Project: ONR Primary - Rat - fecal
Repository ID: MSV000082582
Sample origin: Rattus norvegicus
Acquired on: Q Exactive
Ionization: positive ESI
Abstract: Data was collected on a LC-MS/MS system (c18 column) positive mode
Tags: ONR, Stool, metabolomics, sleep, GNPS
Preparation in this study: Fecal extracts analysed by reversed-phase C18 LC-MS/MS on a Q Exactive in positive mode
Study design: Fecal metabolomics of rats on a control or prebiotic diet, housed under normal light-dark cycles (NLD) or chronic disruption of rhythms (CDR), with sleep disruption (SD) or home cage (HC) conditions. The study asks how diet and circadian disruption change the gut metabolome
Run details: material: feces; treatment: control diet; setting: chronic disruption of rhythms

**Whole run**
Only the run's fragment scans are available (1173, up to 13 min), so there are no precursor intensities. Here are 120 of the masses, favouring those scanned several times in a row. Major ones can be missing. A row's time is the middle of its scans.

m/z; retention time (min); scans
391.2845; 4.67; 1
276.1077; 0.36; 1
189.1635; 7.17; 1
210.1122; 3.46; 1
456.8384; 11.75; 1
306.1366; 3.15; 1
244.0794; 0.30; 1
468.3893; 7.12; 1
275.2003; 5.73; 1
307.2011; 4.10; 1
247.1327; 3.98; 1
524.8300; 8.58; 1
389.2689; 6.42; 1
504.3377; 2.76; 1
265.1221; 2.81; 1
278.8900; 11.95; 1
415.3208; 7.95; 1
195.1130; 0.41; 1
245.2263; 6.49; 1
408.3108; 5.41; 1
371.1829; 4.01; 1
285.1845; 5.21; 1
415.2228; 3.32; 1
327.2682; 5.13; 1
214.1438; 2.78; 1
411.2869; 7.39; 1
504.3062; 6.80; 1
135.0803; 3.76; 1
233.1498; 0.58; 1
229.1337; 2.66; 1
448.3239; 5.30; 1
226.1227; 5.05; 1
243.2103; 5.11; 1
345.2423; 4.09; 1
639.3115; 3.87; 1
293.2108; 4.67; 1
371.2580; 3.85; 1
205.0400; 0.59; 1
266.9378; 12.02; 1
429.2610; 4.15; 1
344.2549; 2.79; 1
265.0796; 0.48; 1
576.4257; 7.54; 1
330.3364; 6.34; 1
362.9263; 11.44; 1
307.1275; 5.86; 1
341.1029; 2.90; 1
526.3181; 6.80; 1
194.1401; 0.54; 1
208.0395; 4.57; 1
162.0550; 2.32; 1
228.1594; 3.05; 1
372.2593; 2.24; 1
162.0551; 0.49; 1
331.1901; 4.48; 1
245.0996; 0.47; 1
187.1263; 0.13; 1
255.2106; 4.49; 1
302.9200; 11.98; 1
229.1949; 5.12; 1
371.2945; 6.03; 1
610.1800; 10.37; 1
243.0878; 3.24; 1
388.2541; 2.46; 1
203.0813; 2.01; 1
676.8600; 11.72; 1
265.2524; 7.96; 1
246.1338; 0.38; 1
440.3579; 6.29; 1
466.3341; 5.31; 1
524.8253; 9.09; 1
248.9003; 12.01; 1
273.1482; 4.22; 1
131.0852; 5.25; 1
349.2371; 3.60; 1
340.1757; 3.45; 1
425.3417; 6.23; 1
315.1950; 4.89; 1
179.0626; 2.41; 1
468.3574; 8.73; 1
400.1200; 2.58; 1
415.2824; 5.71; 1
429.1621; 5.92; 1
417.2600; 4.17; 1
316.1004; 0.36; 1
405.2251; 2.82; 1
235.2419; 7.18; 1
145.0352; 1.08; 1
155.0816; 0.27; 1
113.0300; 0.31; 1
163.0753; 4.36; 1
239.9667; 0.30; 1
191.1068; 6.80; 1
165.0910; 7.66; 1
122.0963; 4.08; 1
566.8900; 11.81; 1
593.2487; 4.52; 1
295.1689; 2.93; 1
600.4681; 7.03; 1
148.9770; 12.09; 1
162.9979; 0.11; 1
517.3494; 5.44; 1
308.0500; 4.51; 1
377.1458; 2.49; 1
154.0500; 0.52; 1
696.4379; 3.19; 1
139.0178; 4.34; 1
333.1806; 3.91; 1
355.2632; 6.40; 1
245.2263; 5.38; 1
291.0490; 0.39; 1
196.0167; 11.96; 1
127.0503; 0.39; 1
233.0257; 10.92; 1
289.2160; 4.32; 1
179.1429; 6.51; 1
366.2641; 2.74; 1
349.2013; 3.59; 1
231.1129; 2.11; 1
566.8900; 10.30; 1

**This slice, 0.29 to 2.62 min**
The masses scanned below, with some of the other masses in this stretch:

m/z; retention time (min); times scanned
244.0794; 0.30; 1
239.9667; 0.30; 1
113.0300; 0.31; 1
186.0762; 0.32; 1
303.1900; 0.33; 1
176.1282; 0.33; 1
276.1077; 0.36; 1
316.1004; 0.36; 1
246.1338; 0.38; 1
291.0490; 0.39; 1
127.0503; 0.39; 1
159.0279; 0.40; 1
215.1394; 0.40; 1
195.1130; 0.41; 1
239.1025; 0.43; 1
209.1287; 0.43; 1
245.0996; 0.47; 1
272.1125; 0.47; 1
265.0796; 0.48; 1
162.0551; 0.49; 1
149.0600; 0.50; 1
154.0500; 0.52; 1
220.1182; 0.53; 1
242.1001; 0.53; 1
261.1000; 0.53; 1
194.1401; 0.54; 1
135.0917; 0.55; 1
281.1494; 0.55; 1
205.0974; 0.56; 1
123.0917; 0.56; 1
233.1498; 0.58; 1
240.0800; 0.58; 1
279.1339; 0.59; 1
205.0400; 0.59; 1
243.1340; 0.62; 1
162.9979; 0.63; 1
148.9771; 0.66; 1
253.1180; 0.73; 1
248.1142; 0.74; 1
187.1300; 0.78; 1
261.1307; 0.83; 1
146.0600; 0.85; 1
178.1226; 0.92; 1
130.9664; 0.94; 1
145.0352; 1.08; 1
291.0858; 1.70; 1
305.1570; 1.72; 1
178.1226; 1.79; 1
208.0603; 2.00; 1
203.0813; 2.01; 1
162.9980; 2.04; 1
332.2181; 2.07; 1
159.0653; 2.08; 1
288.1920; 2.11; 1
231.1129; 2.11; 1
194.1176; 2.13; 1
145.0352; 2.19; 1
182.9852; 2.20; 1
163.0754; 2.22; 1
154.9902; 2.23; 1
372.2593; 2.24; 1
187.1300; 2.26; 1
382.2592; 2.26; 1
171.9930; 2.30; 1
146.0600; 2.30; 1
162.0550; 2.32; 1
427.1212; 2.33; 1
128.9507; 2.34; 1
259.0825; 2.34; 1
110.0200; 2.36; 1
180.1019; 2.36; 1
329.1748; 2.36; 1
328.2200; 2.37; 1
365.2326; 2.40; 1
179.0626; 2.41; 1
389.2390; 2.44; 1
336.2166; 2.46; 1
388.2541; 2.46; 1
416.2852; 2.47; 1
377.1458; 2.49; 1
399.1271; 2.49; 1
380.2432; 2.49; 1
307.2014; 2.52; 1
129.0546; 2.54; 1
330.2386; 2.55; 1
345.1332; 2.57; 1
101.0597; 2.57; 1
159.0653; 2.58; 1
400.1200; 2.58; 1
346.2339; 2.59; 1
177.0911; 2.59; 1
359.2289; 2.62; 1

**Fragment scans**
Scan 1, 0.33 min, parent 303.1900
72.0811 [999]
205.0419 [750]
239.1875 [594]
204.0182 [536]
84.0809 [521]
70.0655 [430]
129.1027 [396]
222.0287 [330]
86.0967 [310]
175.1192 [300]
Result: Low-mass fragments fit 129.1027 C6H13N2O+, 86.0967 C5H12N+, 84.0809 C5H10N+, 72.0811 C4H10N+, 70.0655 C4H8N+.

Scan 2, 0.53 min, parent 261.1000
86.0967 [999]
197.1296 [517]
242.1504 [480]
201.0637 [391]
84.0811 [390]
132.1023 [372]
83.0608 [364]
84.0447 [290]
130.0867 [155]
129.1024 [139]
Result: Low-mass fragments fit 132.1023 C6H14NO2+, 130.0867 C6H12NO2+, 129.1024 C6H13N2O+, 86.0967 C5H12N+, 84.0811 C5H10N+, 84.0447 C4H6NO+, 83.0608 C4H7N2+.

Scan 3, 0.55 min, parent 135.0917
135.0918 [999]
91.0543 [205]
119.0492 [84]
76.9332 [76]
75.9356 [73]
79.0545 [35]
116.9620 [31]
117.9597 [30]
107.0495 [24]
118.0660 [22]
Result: The ion is C8H11N2+.

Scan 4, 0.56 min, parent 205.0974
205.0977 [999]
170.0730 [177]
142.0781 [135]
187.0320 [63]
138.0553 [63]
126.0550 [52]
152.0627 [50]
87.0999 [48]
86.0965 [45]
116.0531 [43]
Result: Best ion formula, uncertain: C11H13N2O2+. A better scan would help confirm this.

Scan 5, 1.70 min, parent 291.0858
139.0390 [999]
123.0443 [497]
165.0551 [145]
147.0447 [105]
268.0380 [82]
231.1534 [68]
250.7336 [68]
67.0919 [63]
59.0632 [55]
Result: Likely epicatechin, Oc1cc(O)c2c(c1)OC(c1ccc(O)c(O)c1)C(O)C2 (C15H14O6, [M+H]+). (p = 0.81). Class: Flavonoids.
Chance of each structure for C15H14O6 [M+H]+:
  epicatechin, Oc1cc(O)c2c(c1)OC(c1ccc(O)c(O)c1)C(O)C2: 0.81
  something else: 0.19
Peak assignments:
  123.0443 C7H7O2+ (C8H8O4 lost)
  139.0390 C7H7O3+ (C8H8O3 lost)
  147.0447 C9H7O2+ (C6H8O4 lost)
  165.0551 C9H9O3+ (C6H6O3 lost)

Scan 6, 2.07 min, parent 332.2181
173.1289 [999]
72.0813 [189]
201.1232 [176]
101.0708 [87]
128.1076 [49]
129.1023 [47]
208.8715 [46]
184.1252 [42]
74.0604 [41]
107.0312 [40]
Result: Ion C15H30N3O5+, likely [M+H]+ of C15H29N3O5; structure open. (p = 0.98). Class: Carboxylic acids and derivatives.
Chance of each structure for C15H29N3O5 [M+H]+:
  Thr-Val-Leu, CC(C)CC(NC(=O)C(NC(=O)C(N)C(C)O)C(C)C)C(=O)O: 0.21
  Thr-Val-Ile, CCC(C)C(NC(=O)C(NC(=O)C(N)C(C)O)C(C)C)C(=O)O: 0.09
  something else: 0.70
Peak assignments:
  72.0813 C4H10N+
  74.0604 C3H8NO+
  101.0708 C4H9N2O+
  128.1076 C7H14NO+
  129.1023 C6H13N2O+
  173.1289 C8H17N2O2+ (C7H13NO3 lost)
  201.1232 C9H17N2O3+ (C6H13NO2 lost)

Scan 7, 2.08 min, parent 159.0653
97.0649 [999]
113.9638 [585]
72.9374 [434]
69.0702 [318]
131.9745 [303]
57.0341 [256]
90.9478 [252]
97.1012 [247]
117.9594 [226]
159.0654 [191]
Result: Best ion formula, uncertain: C7H11O4+. The call may need more than this one scan.

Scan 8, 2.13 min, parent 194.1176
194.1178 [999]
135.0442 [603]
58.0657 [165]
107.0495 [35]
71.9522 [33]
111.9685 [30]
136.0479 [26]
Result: Tentatively (4-carboxyphenyl)methyl-trimethylazanium, C[N+](C)(C)Cc1ccc(C(=O)O)cc1 or a related isomer (C11H16NO2, [M]+). (p = 0.52).
Chance of each structure for C11H16NO2 [M]+:
  (4-carboxyphenyl)methyl-trimethylazanium, C[N+](C)(C)Cc1ccc(C(=O)O)cc1: 0.48
  (3-carboxyphenyl)methyl-trimethylazanium, C[N+](C)(C)Cc1cccc(C(=O)O)c1: 0.06
  something else: 0.46
Peak assignments:
  58.0657 C3H8N+ (C8H8O2 lost)
  107.0495 C7H7O+ (C4H9NO lost)
  135.0442 C8H7O2+ (C3H9N lost)
  194.1178 C11H16NO2+ precursor

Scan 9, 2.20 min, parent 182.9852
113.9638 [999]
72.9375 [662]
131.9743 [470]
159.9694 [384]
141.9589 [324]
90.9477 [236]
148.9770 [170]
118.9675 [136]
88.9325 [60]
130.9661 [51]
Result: Likely inorganic or metal-containing ion. (p = 0.80)

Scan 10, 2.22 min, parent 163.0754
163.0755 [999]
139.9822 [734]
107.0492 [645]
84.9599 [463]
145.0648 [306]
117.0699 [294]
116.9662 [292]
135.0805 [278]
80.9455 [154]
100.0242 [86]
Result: The ion is C10H11O2+.

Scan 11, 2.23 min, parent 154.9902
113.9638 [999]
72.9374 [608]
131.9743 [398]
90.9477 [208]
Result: Likely inorganic or metal-containing ion. (p = 0.80)

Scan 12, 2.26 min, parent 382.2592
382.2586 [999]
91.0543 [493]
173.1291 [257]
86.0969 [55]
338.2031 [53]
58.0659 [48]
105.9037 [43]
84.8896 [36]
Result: Best ion formula, uncertain: C21H36NO5+. This ion alone may not settle the call. (p = 0.86).
Peak assignments:
  91.0543 C7H7+
  382.2586 C21H36NO5+ precursor

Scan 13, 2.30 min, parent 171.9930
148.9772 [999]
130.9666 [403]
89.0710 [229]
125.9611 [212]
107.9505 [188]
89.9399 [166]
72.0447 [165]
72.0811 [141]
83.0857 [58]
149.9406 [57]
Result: Likely inorganic or metal-containing ion. (p = 0.80)

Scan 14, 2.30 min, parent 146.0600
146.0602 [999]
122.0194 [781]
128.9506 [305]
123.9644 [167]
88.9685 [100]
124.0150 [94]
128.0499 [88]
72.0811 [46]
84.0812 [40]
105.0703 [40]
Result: The ion is C9H8NO+. A better scan would help confirm this. Some main peaks are unassigned, so the spectrum may be mixed.

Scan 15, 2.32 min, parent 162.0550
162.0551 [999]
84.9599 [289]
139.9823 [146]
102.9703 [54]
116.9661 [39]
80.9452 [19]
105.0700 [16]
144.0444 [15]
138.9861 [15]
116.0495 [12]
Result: Probably not a sample metabolite as such: magnesium adduct ion, MgC3H12N3OS+. (p = 0.56)

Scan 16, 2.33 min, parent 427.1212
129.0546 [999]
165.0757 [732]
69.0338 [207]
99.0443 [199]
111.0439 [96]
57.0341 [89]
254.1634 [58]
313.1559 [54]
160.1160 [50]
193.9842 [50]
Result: Tentative formulas, best first: C17H24NaO11+ 0.64; C12H28O14P+ 0.35. If right, neutral C17H24O11, [M+Na]+. Under C17H24NaO11+: assigned product ions: 165.0757 C6H13O5+, 129.0546 C6H9O3+, 111.0439 C6H7O2+, 99.0443 C5H7O2+, 69.0338 C4H5O+, 57.0341 C3H5O+.

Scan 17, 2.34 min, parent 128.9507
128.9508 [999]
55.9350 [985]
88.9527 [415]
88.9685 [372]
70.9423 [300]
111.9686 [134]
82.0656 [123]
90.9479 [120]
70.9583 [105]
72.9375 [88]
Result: Likely inorganic or metal-containing ion. (p = 0.80)

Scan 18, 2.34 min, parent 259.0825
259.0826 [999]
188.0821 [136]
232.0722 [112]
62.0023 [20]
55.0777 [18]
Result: Ion C12H11N4O3+, likely [M+H]+ of C12H10N4O3; structure open. (p = 0.76).
Chance of each structure for C12H10N4O3 [M+H]+:
  Cn1c2nc3ccccc3[n+](=O)c-2c([O-])n(C)c1=O: 0.11
  Cc1cc2[nH]c3nc(=O)[nH]c(=O)c-3nc2c(O)c1C (in silico): 0.10
  8-methoxy-7-methyl-1H-benzo[g]pteridine-2,4-dione, COc1cc2nc3[nH]c(=O)[nH]c(=O)c3nc2cc1C: 0.06
  9-hydroxy-7,8-dimethyl-1H-benzo[g]pteridine-2,4-dione, Cc1cc2nc3c(=O)[nH]c(=O)nc-3[nH]c2c(O)c1C (in silico): 0.04
  something else: 0.69
Peak assignments:
  62.0023 C4N+ (C8H11N3O3 lost)
  188.0821 C10H10N3O+ (C2HNO2 lost)
  232.0722 C11H10N3O3+ (HCN lost)
  259.0826 C12H11N4O3+ precursor

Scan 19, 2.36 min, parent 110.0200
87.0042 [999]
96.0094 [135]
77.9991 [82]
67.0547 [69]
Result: Likely inorganic or metal-containing ion. A better scan would help confirm this. (p = 0.90)

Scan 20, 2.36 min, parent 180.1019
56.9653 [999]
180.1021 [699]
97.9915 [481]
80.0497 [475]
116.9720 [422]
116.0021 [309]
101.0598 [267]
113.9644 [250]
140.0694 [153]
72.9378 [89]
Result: Best ion formula, uncertain: C10H14NO2+. Some main peaks are unassigned, so the spectrum may be mixed.

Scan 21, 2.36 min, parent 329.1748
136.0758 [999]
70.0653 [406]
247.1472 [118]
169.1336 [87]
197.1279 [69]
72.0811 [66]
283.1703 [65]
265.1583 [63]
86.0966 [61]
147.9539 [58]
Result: Low-mass fragments fit 169.1336 C9H17N2O+, 136.0758 C8H10NO+, 86.0966 C5H12N+, 72.0811 C4H10N+, 70.0653 C4H8N+.

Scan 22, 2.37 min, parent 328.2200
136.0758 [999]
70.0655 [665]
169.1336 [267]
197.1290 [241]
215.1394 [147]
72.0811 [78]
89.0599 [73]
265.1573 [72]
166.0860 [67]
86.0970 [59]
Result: Low-mass fragments fit 89.0599 C4H9O2+, 86.0970 C5H12N+, 72.0811 C4H10N+, 70.0655 C4H8N+.

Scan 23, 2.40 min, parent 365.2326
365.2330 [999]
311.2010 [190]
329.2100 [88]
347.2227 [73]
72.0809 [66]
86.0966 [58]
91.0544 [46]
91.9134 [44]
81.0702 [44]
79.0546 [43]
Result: Mass differences fit H2O to 347.2227, 3 H2O to 311.2010. Low-mass fragments fit 91.0544 C7H7+, 86.0966 C5H12N+, 81.0702 C6H9+, 79.0546 C6H7+, 72.0809 C4H10N+.

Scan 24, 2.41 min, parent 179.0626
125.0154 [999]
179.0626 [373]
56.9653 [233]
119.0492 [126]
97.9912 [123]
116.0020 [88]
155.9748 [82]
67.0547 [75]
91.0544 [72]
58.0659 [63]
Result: Best ion formula, uncertain: C11H12Cl+. A better scan would help confirm this. (p = 0.67).
Peak assignments:
  67.0547 C5H7+ (C6H5Cl lost)
  91.0544 C7H7+ (C4H5Cl lost)
  97.9912 C5H3Cl+•
  125.0154 C7H6Cl+ (C4H6 lost)
  179.0626 C11H12Cl+ precursor

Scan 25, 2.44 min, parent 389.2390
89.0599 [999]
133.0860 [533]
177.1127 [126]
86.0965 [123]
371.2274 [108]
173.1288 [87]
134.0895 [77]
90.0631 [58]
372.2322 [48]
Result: Ion C17H33N4O6+, likely [M+H]+ of C17H32N4O6; structure open. (p = 0.91). Class: Polypeptides. A better scan would help confirm this.
Chance of each structure for C17H32N4O6 [M+H]+:
  CC(C)CC(NC(=O)C(N)CO)C(=O)NC(CC(C)C)C(=O)NCC(=O)O (in silico): 0.11
  something else: 0.89
Peak assignments:
  86.0965 C5H12N+
  89.0599 C4H9O2+
  133.0860 C6H13O3+
  173.1288 C8H17N2O2+
  177.1127 C8H17O4+

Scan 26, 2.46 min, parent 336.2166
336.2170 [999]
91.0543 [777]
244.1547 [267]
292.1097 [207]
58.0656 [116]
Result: Best ion formula, uncertain: C19H30NO4+. (p = 0.74).
Peak assignments:
  58.0656 C3H8N+
  91.0543 C7H7+
  244.1547 C12H22NO4+ (C7H8 lost)
  336.2170 C19H30NO4+ precursor

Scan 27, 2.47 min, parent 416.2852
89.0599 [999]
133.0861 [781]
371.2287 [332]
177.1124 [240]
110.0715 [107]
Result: Ion C18H42NO9+, likely [M+NH4]+ of C18H38O9; structure open. (p = 0.82). Class: Organooxygen compounds.
Chance of each structure for C18H38O9 [M+NH4]+:
  3,6,9,12,15,18,21,24-octaoxahexacosan-1-ol, CCOCCOCCOCCOCCOCCOCCOCCOCCO: 0.41
  something else: 0.59
Peak assignments:
  89.0599 C4H9O2+
  133.0861 C6H13O3+
  177.1124 C8H17O4+
  371.2287 C16H35O9+ (C2H7N lost)

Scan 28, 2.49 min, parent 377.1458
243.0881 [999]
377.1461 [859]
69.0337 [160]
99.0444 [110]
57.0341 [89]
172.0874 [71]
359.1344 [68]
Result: Riboflavin, C17H20N4O6, [M+H]+, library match (level 2). SMILES c1(C)cc2nc3c(=O)[nH]c(=O)nc-3n(CC(O)C(O)C(O)CO)c2cc1C. (Pteridines and derivatives).
Peak assignments:
  57.0341 C3H5O+
  69.0337 C4H5O+
  99.0444 C5H7O2+
  172.0874 C10H10N3+
  243.0881 C12H11N4O2+ from *n1c2nc(=O)[nH]c(=O)c-2nc2cc(C)c(C)cc21
  359.1344 C17H19N4O5+ (H2O lost)
  377.1461 C17H21N4O6+ precursor

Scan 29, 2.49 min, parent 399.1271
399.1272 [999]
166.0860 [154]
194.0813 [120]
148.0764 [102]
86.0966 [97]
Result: Appears at about the same time as scan 28, and the two masses fit one molecule, C17H20N4O6, as [M+H]+ there and [M+Na]+ here. Likely Riboflavin, Cc1cc2nc3c(=O)[nH]c(=O)nc-3n(CC(O)C(O)C(O)CO)c2cc1C (C17H20N4O6, [M+Na]+). A better scan would help confirm this. (p = 0.80).
Chance of each structure for C17H20N4O6 [M+Na]+:
  Riboflavin, Cc1cc2nc3c(=O)[nH]c(=O)nc-3n(CC(O)C(O)C(O)CO)c2cc1C: 0.80
  something else: 0.20
Peak assignments:
  86.0966 C5H12N+
  148.0764 C9H10NO+
  166.0860 C9H12NO2+
  194.0813 C10H12NO3+
  399.1272 C17H20N4NaO6+ precursor

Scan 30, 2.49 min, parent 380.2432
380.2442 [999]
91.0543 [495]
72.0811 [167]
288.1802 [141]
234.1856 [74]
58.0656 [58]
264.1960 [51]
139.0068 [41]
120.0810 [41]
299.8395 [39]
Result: Best ion formula, uncertain: C21H34NO5+. A better scan would help confirm this. (p = 0.73).
Peak assignments:
  58.0656 C3H8N+
  72.0811 C4H10N+
  91.0543 C7H7+
  120.0810 C8H10N+
  234.1856 C15H24NO+ (C6H10O4 lost)
  264.1960 C16H26NO2+ (C5H8O3 lost)
  288.1802 C14H26NO5+ (C7H8 lost)
  380.2442 C21H34NO5+ precursor

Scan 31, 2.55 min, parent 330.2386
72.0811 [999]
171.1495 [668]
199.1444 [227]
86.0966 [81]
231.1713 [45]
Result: Ion C16H32N3O4+, likely [M+H]+ of C16H31N3O4; structure open. (p = 0.99).
Chance of each structure for C16H31N3O4 [M+H]+:
  Val-Val-Leu, CC(C)CC(NC(=O)C(NC(=O)C(N)C(C)C)C(C)C)C(=O)O: 0.29
  Val-Val-Ile, CCC(C)C(NC(=O)C(NC(=O)C(N)C(C)C)C(C)C)C(=O)O: 0.18
  something else: 0.53
Peak assignments:
  72.0811 C4H10N+
  86.0966 C5H12N+
  171.1495 C9H19N2O+ (C7H13NO3 lost)
  199.1444 C10H19N2O2+ (C6H13NO2 lost)
  231.1713 C11H23N2O3+ (C5H9NO lost)

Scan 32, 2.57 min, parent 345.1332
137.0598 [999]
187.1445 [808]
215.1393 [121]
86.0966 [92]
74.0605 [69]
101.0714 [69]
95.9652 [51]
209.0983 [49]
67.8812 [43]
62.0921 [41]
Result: Ion C19H21O6+, likely [M+H]+ of C19H20O6; structure open. A better scan would help confirm this. (p = 0.74).
Peak assignments:
  137.0598 C8H9O2+

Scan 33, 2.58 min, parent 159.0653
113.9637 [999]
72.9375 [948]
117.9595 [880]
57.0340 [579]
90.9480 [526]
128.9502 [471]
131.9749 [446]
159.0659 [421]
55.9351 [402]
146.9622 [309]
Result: Best ion formula, uncertain: C7H11O4+. A better scan would help confirm this. Some main peaks are unassigned, so the spectrum may be mixed.

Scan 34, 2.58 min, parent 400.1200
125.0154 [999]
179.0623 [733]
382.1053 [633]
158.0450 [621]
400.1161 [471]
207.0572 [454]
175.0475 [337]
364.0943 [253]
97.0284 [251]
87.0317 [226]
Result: Low-mass fragments fit 97.0284 C5H5O2+.

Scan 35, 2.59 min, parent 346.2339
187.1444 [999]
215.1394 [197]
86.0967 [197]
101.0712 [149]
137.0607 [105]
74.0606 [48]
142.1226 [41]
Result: Tentatively Thr-Ile-Leu, CCC(C)C(NC(=O)C(N)C(C)O)C(=O)NC(CC(C)C)C(=O)O or a related isomer (C16H31N3O5, [M+H]+). (p = 0.51). Class: Polypeptides.
Chance of each structure for C16H31N3O5 [M+H]+:
  Thr-Ile-Leu, CCC(C)C(NC(=O)C(N)C(C)O)C(=O)NC(CC(C)C)C(=O)O: 0.09
  Thr-Ile-Ile, CCC(C)C(NC(=O)C(NC(=O)C(N)C(C)O)C(C)CC)C(=O)O: 0.05
  Thr-Leu-Leu, CC(C)CC(NC(=O)C(CC(C)C)NC(=O)C(N)C(C)O)C(=O)O: 0.05
  Thr-Leu-Ile, CCC(C)C(NC(=O)C(CC(C)C)NC(=O)C(N)C(C)O)C(=O)O: 0.04
  something else: 0.77
Peak assignments:
  74.0606 C3H8NO+
  86.0967 C5H12N+
  101.0712 C4H9N2O+
  137.0607 C8H9O2+
  142.1226 C8H16NO+
  187.1444 C9H19N2O2+ (C7H13NO3 lost)
  215.1394 C10H19N2O3+ (C6H13NO2 lost)

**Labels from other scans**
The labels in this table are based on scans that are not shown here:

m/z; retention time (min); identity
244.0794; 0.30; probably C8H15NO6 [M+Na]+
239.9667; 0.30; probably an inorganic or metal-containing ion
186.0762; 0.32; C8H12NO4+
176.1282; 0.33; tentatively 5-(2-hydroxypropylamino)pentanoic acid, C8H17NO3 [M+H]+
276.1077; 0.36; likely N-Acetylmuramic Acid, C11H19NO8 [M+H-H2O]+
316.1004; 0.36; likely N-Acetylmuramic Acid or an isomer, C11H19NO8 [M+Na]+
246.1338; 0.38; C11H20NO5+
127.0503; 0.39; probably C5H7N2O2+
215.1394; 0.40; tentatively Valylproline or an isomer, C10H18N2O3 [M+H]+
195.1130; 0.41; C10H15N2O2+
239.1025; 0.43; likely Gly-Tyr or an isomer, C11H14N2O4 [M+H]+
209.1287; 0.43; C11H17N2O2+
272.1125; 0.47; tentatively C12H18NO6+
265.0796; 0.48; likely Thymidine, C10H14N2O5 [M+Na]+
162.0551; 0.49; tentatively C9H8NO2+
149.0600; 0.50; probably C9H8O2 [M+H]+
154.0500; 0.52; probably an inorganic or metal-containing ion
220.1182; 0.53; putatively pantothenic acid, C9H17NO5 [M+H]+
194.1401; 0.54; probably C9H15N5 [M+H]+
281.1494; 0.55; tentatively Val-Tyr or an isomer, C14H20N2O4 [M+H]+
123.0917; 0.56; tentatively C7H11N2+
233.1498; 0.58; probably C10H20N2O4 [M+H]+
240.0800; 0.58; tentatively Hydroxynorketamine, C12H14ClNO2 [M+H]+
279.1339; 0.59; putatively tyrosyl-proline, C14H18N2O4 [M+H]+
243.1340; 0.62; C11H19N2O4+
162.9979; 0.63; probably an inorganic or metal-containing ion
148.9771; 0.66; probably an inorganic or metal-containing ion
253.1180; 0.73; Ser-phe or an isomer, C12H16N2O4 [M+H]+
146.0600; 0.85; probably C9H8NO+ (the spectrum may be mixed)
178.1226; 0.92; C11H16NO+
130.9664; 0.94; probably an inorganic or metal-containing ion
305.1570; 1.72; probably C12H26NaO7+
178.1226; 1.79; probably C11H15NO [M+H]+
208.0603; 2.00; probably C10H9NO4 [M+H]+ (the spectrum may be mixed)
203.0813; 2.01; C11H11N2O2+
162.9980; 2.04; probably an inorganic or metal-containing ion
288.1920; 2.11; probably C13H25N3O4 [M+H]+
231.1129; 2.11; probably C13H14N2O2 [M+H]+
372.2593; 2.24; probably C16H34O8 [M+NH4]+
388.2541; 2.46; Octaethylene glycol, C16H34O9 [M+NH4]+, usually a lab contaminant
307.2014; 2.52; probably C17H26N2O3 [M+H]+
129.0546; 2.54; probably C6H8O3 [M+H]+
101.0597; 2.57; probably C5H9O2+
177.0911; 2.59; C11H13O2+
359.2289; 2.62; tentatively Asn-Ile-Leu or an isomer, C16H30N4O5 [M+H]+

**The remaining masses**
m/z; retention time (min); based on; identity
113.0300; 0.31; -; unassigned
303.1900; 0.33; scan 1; unassigned
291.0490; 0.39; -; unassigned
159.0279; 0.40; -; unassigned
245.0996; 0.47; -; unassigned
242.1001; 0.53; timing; probably [M+Na]+ of the molecule that gives 220.1182 (putatively pantothenic acid)
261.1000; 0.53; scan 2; unassigned
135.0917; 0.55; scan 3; probably C8H11N2+
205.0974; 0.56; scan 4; tentatively C11H13N2O2+
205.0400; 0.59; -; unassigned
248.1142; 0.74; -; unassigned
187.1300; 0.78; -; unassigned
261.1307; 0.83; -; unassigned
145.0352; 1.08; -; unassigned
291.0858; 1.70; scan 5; likely epicatechin, C15H14O6 [M+H]+
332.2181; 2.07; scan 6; probably C15H29N3O5 [M+H]+
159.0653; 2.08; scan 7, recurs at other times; tentatively C7H11O4+ (perhaps background, or a peak's tail)
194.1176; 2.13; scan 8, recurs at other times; tentatively (4-carboxyphenyl)methyl-trimethylazanium or an isomer, C11H16NO2 [M]+, usually a lab contaminant (perhaps background, or a peak's tail)
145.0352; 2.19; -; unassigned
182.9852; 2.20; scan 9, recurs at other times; probably an inorganic or metal-containing ion (perhaps background, or a peak's tail)
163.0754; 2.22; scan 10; probably C10H11O2+
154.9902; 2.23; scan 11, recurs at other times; probably an inorganic or metal-containing ion (perhaps background, or a peak's tail)
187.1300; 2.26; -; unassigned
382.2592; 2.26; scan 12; tentatively C21H36NO5+
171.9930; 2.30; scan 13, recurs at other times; probably an inorganic or metal-containing ion (perhaps background, or a peak's tail)
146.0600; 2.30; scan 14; probably C9H8NO+ (the spectrum may be mixed)
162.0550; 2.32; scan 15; probably a magnesium adduct ion
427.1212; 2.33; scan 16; unassigned
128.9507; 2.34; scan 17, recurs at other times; probably an inorganic or metal-containing ion (perhaps background, or a peak's tail)
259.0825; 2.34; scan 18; probably C12H10N4O3 [M+H]+
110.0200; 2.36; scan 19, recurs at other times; probably an inorganic or metal-containing ion (perhaps background, or a peak's tail)
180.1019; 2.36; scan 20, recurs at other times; tentatively C10H14NO2+ (the spectrum may be mixed) (perhaps background, or a peak's tail)
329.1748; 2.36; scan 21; unassigned
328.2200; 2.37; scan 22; unassigned
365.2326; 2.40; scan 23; unassigned
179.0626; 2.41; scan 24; tentatively C11H12Cl+
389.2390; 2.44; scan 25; probably C17H32N4O6 [M+H]+
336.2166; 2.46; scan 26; tentatively C19H30NO4+
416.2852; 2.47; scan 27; probably C18H38O9 [M+NH4]+
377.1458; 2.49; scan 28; putatively Riboflavin, C17H20N4O6 [M+H]+
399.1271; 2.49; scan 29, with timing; probably [M+Na]+ of the molecule that gives 377.1458 (putatively Riboflavin)
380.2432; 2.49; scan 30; tentatively C21H34NO5+
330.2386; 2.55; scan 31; probably C16H31N3O4 [M+H]+
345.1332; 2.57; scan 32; probably C19H20O6 [M+H]+
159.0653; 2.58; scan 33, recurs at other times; tentatively C7H11O4+ (the spectrum may be mixed) (perhaps background, or a peak's tail)
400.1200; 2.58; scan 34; unassigned
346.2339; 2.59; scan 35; tentatively Thr-Ile-Leu or an isomer, C16H31N3O5 [M+H]+

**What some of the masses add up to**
- At 0.53 min, 2 masses probably come from one molecule, putatively pantothenic acid (C9H17NO5): 220.1182 [M+H]+ and 242.1001 [M+Na]+.
- At 2.49 min, 2 masses probably come from one molecule, putatively Riboflavin (C17H20N4O6): 377.1458 [M+H]+ and 399.1271 [M+Na]+.